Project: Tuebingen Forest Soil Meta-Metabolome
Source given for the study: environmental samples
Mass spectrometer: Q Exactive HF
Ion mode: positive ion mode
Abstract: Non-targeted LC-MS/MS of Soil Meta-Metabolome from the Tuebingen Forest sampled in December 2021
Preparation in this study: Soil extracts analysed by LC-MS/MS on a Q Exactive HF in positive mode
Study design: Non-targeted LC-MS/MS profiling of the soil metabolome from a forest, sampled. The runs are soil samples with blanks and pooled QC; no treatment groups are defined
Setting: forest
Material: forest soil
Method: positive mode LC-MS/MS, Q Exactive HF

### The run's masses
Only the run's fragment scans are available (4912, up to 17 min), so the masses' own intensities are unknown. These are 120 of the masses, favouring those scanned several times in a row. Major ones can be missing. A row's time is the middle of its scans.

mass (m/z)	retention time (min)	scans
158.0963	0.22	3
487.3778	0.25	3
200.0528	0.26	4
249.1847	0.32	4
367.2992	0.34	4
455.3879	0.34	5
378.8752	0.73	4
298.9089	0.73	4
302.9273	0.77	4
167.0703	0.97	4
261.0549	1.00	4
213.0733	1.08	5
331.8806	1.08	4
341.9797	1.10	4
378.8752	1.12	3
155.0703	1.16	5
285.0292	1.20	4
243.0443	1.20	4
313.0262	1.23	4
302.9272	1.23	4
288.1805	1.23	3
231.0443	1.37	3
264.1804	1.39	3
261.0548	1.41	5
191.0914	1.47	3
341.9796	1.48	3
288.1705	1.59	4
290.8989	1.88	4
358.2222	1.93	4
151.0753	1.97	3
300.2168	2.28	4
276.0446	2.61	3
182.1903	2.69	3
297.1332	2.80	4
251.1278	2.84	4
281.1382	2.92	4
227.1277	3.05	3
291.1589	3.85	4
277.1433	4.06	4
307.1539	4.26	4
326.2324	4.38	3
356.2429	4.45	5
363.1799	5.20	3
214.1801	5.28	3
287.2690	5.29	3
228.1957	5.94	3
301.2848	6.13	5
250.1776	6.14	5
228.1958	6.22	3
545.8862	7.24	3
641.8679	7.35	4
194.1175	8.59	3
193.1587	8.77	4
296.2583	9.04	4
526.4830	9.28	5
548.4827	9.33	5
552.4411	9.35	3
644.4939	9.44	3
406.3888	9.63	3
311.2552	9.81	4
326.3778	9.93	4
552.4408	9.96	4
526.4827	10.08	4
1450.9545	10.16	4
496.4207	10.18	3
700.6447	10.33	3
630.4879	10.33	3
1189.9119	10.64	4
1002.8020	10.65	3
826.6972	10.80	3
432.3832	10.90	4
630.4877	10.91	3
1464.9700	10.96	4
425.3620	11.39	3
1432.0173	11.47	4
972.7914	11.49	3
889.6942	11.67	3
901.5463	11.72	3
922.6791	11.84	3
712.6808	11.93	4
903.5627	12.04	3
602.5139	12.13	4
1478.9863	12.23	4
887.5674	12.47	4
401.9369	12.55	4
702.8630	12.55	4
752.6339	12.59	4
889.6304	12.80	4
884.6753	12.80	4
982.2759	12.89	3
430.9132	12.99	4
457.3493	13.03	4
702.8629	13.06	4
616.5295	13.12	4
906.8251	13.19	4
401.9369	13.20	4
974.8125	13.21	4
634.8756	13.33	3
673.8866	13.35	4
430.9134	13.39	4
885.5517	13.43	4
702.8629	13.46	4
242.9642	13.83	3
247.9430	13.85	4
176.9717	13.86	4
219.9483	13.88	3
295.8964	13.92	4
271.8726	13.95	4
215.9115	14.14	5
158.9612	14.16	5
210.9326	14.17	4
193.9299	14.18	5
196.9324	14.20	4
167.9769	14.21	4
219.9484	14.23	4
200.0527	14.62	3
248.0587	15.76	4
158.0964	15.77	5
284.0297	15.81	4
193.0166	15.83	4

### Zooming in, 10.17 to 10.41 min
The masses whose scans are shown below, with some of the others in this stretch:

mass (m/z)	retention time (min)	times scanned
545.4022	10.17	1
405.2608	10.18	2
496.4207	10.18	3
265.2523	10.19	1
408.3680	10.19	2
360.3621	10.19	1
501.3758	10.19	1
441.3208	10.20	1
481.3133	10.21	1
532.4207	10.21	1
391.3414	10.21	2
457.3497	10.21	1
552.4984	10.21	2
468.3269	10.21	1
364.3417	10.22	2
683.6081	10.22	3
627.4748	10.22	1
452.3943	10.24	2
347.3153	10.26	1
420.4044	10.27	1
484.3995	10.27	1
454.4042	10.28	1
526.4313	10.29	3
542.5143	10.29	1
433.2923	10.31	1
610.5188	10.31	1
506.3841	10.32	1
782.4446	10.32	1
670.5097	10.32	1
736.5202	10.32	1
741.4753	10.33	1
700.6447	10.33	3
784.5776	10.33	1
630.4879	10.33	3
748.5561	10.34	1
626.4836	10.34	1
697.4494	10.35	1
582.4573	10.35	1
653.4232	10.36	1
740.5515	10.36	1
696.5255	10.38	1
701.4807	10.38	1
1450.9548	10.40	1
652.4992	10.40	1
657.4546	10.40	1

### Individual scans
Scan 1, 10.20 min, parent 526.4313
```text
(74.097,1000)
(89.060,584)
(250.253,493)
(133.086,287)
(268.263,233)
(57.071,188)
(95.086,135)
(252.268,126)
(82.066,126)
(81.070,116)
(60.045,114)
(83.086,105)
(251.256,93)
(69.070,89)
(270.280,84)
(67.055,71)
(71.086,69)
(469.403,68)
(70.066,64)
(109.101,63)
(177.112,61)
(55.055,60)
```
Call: Best ion formula, uncertain: C27H60NO8+. (p = 0.88). Class: Organooxygen compounds. This scan alone may not settle the call.
Peak assignments:
- 55.055 C4H7+
- 57.071 C4H9+
- 67.055 C5H7+
- 69.070 C5H9+
- 71.086 C5H11+
- 81.070 C6H9+
- 83.086 C6H11+
- 95.086 C7H11+
- 109.101 C8H13+
- 250.253 C17H32N+
- 252.268 C17H34N+
- 268.263 C17H34NO+
- 270.280 C17H36NO+

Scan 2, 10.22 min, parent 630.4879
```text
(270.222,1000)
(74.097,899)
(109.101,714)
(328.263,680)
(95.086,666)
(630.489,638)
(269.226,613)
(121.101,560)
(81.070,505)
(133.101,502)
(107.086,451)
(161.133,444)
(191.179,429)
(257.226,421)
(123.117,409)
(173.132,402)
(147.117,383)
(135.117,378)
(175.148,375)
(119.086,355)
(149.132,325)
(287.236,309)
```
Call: By mass alone: 173.132 C13H17+, 161.133 C12H17+, 149.132 C11H17+, 147.117 C11H15+, 135.117 C10H15+, 123.117 C9H15+, 119.086 C9H11+, 109.101 C8H13+, 107.086 C8H11+, 95.086 C7H11+, 81.070 C6H9+, 74.097 C4H12N+.

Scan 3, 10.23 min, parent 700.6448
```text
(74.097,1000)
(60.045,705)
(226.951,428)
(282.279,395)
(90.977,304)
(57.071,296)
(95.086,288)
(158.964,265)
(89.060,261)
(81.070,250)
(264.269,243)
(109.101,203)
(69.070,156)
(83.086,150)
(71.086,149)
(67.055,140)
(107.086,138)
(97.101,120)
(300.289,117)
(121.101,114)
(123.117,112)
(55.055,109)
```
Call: A weak lead: Cer 42:0;O5, C42H85NO6, [M+H]+. (p = 0.57).
Peak assignments:
- 55.055 C4H7+
- 57.071 C4H9+
- 60.045 C2H6NO+
- 67.055 C5H7+
- 69.070 C5H9+
- 71.086 C5H11+
- 74.097 C4H12N+
- 81.070 C6H9+
- 83.086 C6H11+
- 95.086 C7H11+
- 97.101 C7H13+
- 107.086 C8H11+
- 109.101 C8H13+
- 123.117 C9H15+
- 264.269 C18H34N+
- 282.279 C18H36NO+

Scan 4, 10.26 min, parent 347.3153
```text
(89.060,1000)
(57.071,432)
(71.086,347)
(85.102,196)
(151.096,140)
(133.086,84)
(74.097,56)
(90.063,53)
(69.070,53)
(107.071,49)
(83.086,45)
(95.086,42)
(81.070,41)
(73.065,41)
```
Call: [M+H]+ of C20H42O4; a weak lead is 2-[2-(2-tetradecoxyethoxy)ethoxy]ethanol, CCCCCCCCCCCCCCOCCOCCOCCO or something close to it. (p = 0.70). Class: Organooxygen compounds.
Peak assignments:
- 57.071 C4H9+
- 69.070 C5H9+
- 71.086 C5H11+
- 73.065 C4H9O+
- 81.070 C6H9+
- 83.086 C6H11+
- 85.102 C6H13+
- 95.086 C7H11+
- 107.071 C4H11O3+
- 151.096 C6H15O4+

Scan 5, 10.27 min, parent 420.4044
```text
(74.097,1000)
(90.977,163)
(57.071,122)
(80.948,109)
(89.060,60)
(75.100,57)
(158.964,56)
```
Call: By mass alone: 89.060 C4H9O2+, 74.097 C4H12N+.

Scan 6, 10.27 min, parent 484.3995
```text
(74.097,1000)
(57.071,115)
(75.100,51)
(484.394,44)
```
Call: Ranked ion formulas (unconfirmed): C28H54NO5+ 0.83. Top candidate: [M+H]+ of C28H53NO5. Under C28H54NO5+: assigned ions: 74.097 C4H12N+, 57.071 C4H9+.

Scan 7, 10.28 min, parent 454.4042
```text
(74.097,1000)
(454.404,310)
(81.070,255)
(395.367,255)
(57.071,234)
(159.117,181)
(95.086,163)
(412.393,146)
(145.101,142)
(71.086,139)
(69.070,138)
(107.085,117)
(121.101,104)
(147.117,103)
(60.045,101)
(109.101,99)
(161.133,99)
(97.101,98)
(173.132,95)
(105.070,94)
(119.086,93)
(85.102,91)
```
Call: Ion formula C31H52NO+; adduct and structure open. Another ion of the same compound would help confirm this. (p = 0.91).
Peak assignments:
- 57.071 C4H9+
- 60.045 C2H6NO+
- 69.070 C5H9+
- 71.086 C5H11+
- 74.097 C4H12N+
- 81.070 C6H9+
- 85.102 C6H13+
- 95.086 C7H11+
- 97.101 C7H13+
- 105.070 C8H9+
- 107.085 C8H11+
- 109.101 C8H13+
- 119.086 C9H11+
- 145.101 C11H13+
- 147.117 C11H15+
- 159.117 C12H15+
- 161.133 C12H17+
- 173.132 C13H17+
- 395.367 C29H47+ loss of C2H5NO
- 454.404 precursor

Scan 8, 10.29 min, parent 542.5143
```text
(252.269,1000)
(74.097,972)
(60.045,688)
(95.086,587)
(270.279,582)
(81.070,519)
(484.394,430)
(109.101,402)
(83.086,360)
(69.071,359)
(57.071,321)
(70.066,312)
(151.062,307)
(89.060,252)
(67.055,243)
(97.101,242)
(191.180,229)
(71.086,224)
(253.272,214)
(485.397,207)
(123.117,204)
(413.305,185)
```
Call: Best ion formula, uncertain: C33H68NO4+. (p = 0.54).
Peak assignments:
- 57.071 C4H9+
- 60.045 C2H6NO+
- 67.055 C5H7+
- 69.071 C5H9+
- 70.066 C4H8N+
- 71.086 C5H11+
- 74.097 C4H12N+
- 81.070 C6H9+
- 83.086 C6H11+
- 95.086 C7H11+
- 97.101 C7H13+
- 109.101 C8H13+
- 123.117 C9H15+
- 191.180 C14H23+
- 252.269 C17H34N+
- 270.279 C17H36NO+

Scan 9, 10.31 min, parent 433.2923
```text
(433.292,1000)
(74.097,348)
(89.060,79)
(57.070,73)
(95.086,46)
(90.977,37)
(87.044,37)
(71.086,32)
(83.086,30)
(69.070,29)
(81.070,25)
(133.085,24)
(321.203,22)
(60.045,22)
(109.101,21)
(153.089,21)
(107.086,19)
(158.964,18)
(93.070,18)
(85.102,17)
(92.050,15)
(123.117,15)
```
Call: By mass alone: 109.101 C8H13+, 107.086 C8H11+, 95.086 C7H11+, 93.070 C7H9+, 89.060 C4H9O2+, 87.044 C4H7O2+, 83.086 C6H11+, 81.070 C6H9+, 74.097 C4H12N+, 71.086 C5H11+, 69.070 C5H9+, 60.045 C2H6NO+.

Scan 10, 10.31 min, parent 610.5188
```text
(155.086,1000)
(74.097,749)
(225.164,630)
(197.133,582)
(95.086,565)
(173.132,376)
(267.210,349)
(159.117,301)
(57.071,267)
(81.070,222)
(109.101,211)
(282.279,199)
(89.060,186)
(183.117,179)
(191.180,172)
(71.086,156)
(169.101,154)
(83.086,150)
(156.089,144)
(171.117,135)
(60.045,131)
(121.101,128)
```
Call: Ranked ion formulas (unconfirmed): C40H68NO3+ 0.83. Under C40H68NO3+: fragment formulas: 282.279 C18H36NO+, 267.210 C20H27+, 225.164 C17H21+, 197.133 C15H17+, 191.180 C14H23+, 183.117 C14H15+, 173.132 C13H17+, 171.117 C13H15+, 169.101 C13H13+, 159.117 C12H15+, 155.086 C12H11+, 109.101 C8H13+, 95.086 C7H11+, 83.086 C6H11+, 81.070 C6H9+, 74.097 C4H12N+, 71.086 C5H11+, 60.045 C2H6NO+, 57.071 C4H9+.

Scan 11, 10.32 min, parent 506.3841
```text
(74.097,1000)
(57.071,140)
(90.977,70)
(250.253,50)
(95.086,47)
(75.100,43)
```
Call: Best ion formula, uncertain: C30H52NO5+. (p = 0.73).
Peak assignments:
- 57.071 C4H9+
- 74.097 C4H12N+
- 95.086 C7H11+
- 250.253 C17H32N+

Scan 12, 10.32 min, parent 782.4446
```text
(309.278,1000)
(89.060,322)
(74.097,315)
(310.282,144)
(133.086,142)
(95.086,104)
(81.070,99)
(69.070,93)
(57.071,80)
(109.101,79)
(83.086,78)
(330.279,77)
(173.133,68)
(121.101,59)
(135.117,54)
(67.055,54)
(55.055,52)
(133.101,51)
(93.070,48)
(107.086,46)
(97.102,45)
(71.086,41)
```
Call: By mass alone: 173.133 C13H17+, 135.117 C10H15+, 109.101 C8H13+, 95.086 C7H11+, 89.060 C4H9O2+, 83.086 C6H11+, 81.070 C6H9+, 74.097 C4H12N+.

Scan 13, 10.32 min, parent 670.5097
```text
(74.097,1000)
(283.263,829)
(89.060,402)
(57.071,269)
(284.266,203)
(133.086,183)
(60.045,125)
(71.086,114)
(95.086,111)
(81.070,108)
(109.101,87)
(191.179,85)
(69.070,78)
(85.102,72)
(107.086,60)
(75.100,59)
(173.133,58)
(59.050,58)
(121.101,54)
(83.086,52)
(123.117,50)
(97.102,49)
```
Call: Best ion formula, uncertain: C34H72NO11+. Another ion of the same compound would help confirm this. (p = 0.89).
Peak assignments:
- 57.071 C4H9+
- 59.050 C3H7O+
- 60.045 C2H6NO+
- 69.070 C5H9+
- 71.086 C5H11+
- 74.097 C4H12N+
- 81.070 C6H9+
- 83.086 C6H11+
- 85.102 C6H13+
- 89.060 C4H9O2+
- 95.086 C7H11+
- 97.102 C7H13+
- 107.086 C8H11+
- 109.101 C8H13+
- 123.117 C9H15+
- 173.133 C13H17+
- 191.179 C14H23+
- 283.263 C18H35O2+

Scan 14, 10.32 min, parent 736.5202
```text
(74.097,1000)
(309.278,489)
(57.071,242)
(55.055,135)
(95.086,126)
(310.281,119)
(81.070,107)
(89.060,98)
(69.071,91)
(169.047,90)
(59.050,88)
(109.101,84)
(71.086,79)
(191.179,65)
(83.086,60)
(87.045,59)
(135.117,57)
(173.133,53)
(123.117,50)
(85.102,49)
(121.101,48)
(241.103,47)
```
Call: By mass alone: 173.133 C13H17+, 123.117 C9H15+, 109.101 C8H13+, 95.086 C7H11+, 89.060 C4H9O2+, 87.045 C4H7O2+, 83.086 C6H11+, 81.070 C6H9+, 74.097 C4H12N+, 71.086 C5H11+.

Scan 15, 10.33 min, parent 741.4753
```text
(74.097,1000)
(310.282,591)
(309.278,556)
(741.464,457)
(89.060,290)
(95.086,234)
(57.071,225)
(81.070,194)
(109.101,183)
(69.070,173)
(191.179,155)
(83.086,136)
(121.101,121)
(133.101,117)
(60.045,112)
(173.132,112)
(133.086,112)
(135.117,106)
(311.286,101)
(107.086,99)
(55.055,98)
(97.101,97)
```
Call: By mass alone: 173.132 C13H17+, 135.117 C10H15+, 109.101 C8H13+, 107.086 C8H11+, 97.101 C7H13+, 95.086 C7H11+, 89.060 C4H9O2+, 83.086 C6H11+, 81.070 C6H9+, 74.097 C4H12N+, 69.070 C5H9+.

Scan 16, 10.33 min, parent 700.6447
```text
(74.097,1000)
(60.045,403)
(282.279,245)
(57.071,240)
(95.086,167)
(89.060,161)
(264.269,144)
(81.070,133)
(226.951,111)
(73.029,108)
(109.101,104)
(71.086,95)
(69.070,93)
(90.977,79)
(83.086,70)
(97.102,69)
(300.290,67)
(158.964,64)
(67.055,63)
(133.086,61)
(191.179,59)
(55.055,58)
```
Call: A weak lead: Cer 42:0;O5, C42H85NO6, [M+H]+. (p = 0.58).
Peak assignments:
- 55.055 C4H7+
- 57.071 C4H9+
- 60.045 C2H6NO+
- 67.055 C5H7+
- 69.070 C5H9+
- 71.086 C5H11+
- 73.029 C3H5O2+
- 74.097 C4H12N+
- 81.070 C6H9+
- 83.086 C6H11+
- 95.086 C7H11+
- 97.102 C7H13+
- 109.101 C8H13+
- 191.179 C14H23+
- 264.269 C18H34N+
- 282.279 C18H36NO+
- 300.290 C18H38NO2+

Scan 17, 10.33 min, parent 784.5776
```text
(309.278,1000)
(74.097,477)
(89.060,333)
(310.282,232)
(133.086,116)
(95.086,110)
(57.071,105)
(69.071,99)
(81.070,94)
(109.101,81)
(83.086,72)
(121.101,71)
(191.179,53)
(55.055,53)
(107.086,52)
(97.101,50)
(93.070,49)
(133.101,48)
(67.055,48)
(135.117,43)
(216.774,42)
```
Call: Ion formula C40H82NO13+; adduct and structure open.

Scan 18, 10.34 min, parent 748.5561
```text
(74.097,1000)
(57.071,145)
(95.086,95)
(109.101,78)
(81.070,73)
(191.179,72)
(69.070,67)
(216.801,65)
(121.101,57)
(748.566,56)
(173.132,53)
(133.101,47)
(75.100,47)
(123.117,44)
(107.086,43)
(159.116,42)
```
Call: Ranked ion formulas (unconfirmed): C40H78NO11+ 0.69. Top candidate: [M+H]+ of C40H77NO11. Under C40H78NO11+: fragments: 191.179 C14H23+, 173.132 C13H17+, 159.116 C12H15+, 123.117 C9H15+, 109.101 C8H13+, 107.086 C8H11+, 95.086 C7H11+, 81.070 C6H9+, 74.097 C4H12N+, 69.070 C5H9+, 57.071 C4H9+.

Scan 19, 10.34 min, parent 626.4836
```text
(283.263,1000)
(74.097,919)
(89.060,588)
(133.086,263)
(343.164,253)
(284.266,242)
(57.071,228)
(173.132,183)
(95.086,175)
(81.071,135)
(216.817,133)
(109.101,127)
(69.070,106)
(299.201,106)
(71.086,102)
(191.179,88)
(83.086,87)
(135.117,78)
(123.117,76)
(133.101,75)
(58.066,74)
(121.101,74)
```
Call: Ion formula C32H68NO10+; adduct and structure open. (p = 0.96). Class: Fatty Acyls. This scan alone may not settle the call.
Peak assignments:
- 57.071 C4H9+
- 69.070 C5H9+
- 71.086 C5H11+
- 81.071 C6H9+
- 83.086 C6H11+
- 89.060 C4H9O2+
- 95.086 C7H11+
- 109.101 C8H13+
- 123.117 C9H15+
- 135.117 C10H15+
- 173.132 C13H17+
- 191.179 C14H23+
- 283.263 C18H35O2+
- 299.201 C20H27O2+

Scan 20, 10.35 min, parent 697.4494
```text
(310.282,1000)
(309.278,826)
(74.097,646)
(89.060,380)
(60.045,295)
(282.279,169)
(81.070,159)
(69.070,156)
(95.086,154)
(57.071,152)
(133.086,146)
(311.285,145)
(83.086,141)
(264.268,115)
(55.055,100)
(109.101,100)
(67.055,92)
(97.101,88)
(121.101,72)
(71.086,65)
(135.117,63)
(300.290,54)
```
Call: By mass alone: 135.117 C10H15+, 109.101 C8H13+, 97.101 C7H13+, 95.086 C7H11+, 89.060 C4H9O2+, 83.086 C6H11+, 81.070 C6H9+, 74.097 C4H12N+, 71.086 C5H11+, 69.070 C5H9+, 67.055 C5H7+.

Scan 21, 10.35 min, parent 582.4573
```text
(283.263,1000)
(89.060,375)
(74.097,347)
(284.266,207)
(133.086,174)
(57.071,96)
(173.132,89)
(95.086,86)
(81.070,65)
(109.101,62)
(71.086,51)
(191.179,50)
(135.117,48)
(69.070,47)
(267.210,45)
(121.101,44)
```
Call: Ion formula C30H64NO9+; adduct and structure open. (p = 0.98).
Peak assignments:
- 57.071 C4H9+
- 69.070 C5H9+
- 71.086 C5H11+
- 81.070 C6H9+
- 89.060 C4H9O2+
- 95.086 C7H11+
- 109.101 C8H13+
- 135.117 C10H15+
- 173.132 C13H17+
- 191.179 C14H23+
- 283.263 C18H35O2+

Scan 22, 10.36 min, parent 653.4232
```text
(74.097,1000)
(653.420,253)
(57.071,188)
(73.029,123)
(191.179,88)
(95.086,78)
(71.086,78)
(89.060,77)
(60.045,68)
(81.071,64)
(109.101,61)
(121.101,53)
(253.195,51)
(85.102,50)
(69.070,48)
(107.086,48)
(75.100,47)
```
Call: By mass alone: 109.101 C8H13+, 95.086 C7H11+, 89.060 C4H9O2+, 74.097 C4H12N+, 73.029 C3H5O2+, 71.086 C5H11+.

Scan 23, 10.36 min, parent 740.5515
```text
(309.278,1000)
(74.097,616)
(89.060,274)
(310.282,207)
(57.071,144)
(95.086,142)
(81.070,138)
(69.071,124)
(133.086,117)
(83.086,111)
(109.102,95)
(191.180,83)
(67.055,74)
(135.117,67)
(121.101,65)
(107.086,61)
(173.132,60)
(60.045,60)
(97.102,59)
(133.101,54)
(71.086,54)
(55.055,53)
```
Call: Ion formula C38H78NO12+; adduct and structure open. (p = 0.99).
Peak assignments:
- 55.055 C4H7+
- 57.071 C4H9+
- 67.055 C5H7+
- 69.071 C5H9+
- 71.086 C5H11+
- 81.070 C6H9+
- 83.086 C6H11+
- 89.060 C4H9O2+
- 95.086 C7H11+
- 97.102 C7H13+
- 107.086 C8H11+
- 109.102 C8H13+
- 135.117 C10H15+
- 173.132 C13H17+
- 191.180 C14H23+
- 309.278 C20H37O2+

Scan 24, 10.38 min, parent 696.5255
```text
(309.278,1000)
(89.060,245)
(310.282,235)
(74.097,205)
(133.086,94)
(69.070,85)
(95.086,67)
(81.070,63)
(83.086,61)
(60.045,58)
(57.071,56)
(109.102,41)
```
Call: Ion formula C36H74NO11+; adduct and structure open. (p = 1.00).
Peak assignments:
- 57.071 C4H9+
- 69.070 C5H9+
- 81.070 C6H9+
- 83.086 C6H11+
- 89.060 C4H9O2+
- 95.086 C7H11+
- 109.102 C8H13+
- 309.278 C20H37O2+

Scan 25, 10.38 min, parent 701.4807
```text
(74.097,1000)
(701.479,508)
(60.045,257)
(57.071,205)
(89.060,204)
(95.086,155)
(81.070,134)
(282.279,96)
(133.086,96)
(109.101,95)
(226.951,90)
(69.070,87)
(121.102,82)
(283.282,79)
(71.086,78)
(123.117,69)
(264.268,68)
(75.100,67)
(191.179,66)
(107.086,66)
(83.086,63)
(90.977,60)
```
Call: Ion formula C36H70NaO11+; adduct and structure open. Another ion of the same compound would help confirm this. Much of the strong signal is not assigned to this ion.

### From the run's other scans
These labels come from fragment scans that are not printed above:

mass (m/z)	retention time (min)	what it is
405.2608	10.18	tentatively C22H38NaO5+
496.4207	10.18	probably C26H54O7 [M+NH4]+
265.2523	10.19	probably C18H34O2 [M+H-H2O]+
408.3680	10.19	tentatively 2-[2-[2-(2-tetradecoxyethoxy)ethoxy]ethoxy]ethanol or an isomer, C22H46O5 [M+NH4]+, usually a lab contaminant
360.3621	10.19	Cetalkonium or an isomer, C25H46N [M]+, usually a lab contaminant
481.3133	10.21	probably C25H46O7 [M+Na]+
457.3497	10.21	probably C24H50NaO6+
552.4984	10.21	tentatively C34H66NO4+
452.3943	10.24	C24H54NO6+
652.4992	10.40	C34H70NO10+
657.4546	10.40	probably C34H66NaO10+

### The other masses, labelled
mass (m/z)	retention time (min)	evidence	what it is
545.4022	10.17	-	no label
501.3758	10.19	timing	probably [M+Na]+ of the molecule that gives 496.4207 (C26H54O7)
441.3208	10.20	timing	probably [M+H-H2O]+ of the molecule that gives 481.3133 (C25H46O7)
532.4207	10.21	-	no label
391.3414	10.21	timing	probably [M+H]+ of the molecule that gives 408.3680 (C22H46O5), usually a lab contaminant
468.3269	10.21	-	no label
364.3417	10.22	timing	probably [M+NH4]+ of the molecule that gives 347.3153 (tentatively 2-[2-(2-tetradecoxyethoxy)ethoxy]ethanol or an isomer), usually a lab contaminant
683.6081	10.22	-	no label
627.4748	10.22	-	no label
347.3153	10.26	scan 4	tentatively 2-[2-(2-tetradecoxyethoxy)ethoxy]ethanol or an isomer, C20H42O4 [M+H]+, usually a lab contaminant
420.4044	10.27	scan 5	no label
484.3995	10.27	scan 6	no label
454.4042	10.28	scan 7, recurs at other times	probably C31H52NO+ (perhaps background, or a peak's tail)
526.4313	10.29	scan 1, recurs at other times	tentatively C27H60NO8+ (perhaps background, or a peak's tail)
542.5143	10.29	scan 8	tentatively C33H68NO4+
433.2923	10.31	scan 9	no label
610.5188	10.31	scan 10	no label
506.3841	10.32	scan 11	tentatively C30H52NO5+
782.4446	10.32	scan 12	no label
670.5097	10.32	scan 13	tentatively C34H72NO11+
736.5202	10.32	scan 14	no label
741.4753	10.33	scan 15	no label
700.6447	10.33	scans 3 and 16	tentatively Cer 42:0;O5, C42H85NO6 [M+H]+
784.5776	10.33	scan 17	probably C40H82NO13+
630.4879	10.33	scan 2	no label
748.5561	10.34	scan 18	no label
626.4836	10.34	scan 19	probably C32H68NO10+
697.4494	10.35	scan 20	no label
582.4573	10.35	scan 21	C30H64NO9+
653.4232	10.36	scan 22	no label
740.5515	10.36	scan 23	C38H78NO12+
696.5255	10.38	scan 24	C36H74NO11+
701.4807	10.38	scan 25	probably C36H70NaO11+ (the spectrum may be mixed)
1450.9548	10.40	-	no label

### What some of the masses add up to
- At 10.18 min, 2 masses probably come from one molecule, C26H54O7: 496.4207 [M+NH4]+ and 501.3758 [M+Na]+.
- At 10.19 min, 2 masses probably come from one molecule, tentatively 2-[2-[2-(2-tetradecoxyethoxy)ethoxy]ethoxy]ethanol or an isomer (C22H46O5), usually a lab contaminant: 408.3680 [M+NH4]+ and 391.3414 [M+H]+.
- At 10.21 min, 2 masses probably come from one molecule, C25H46O7: 481.3133 [M+Na]+ and 441.3208 [M+H-H2O]+.
- At 10.26 min, 2 masses probably come from one molecule, tentatively 2-[2-(2-tetradecoxyethoxy)ethoxy]ethanol or an isomer (C20H42O4), usually a lab contaminant: 347.3153 [M+H]+ and 364.3417 [M+NH4]+.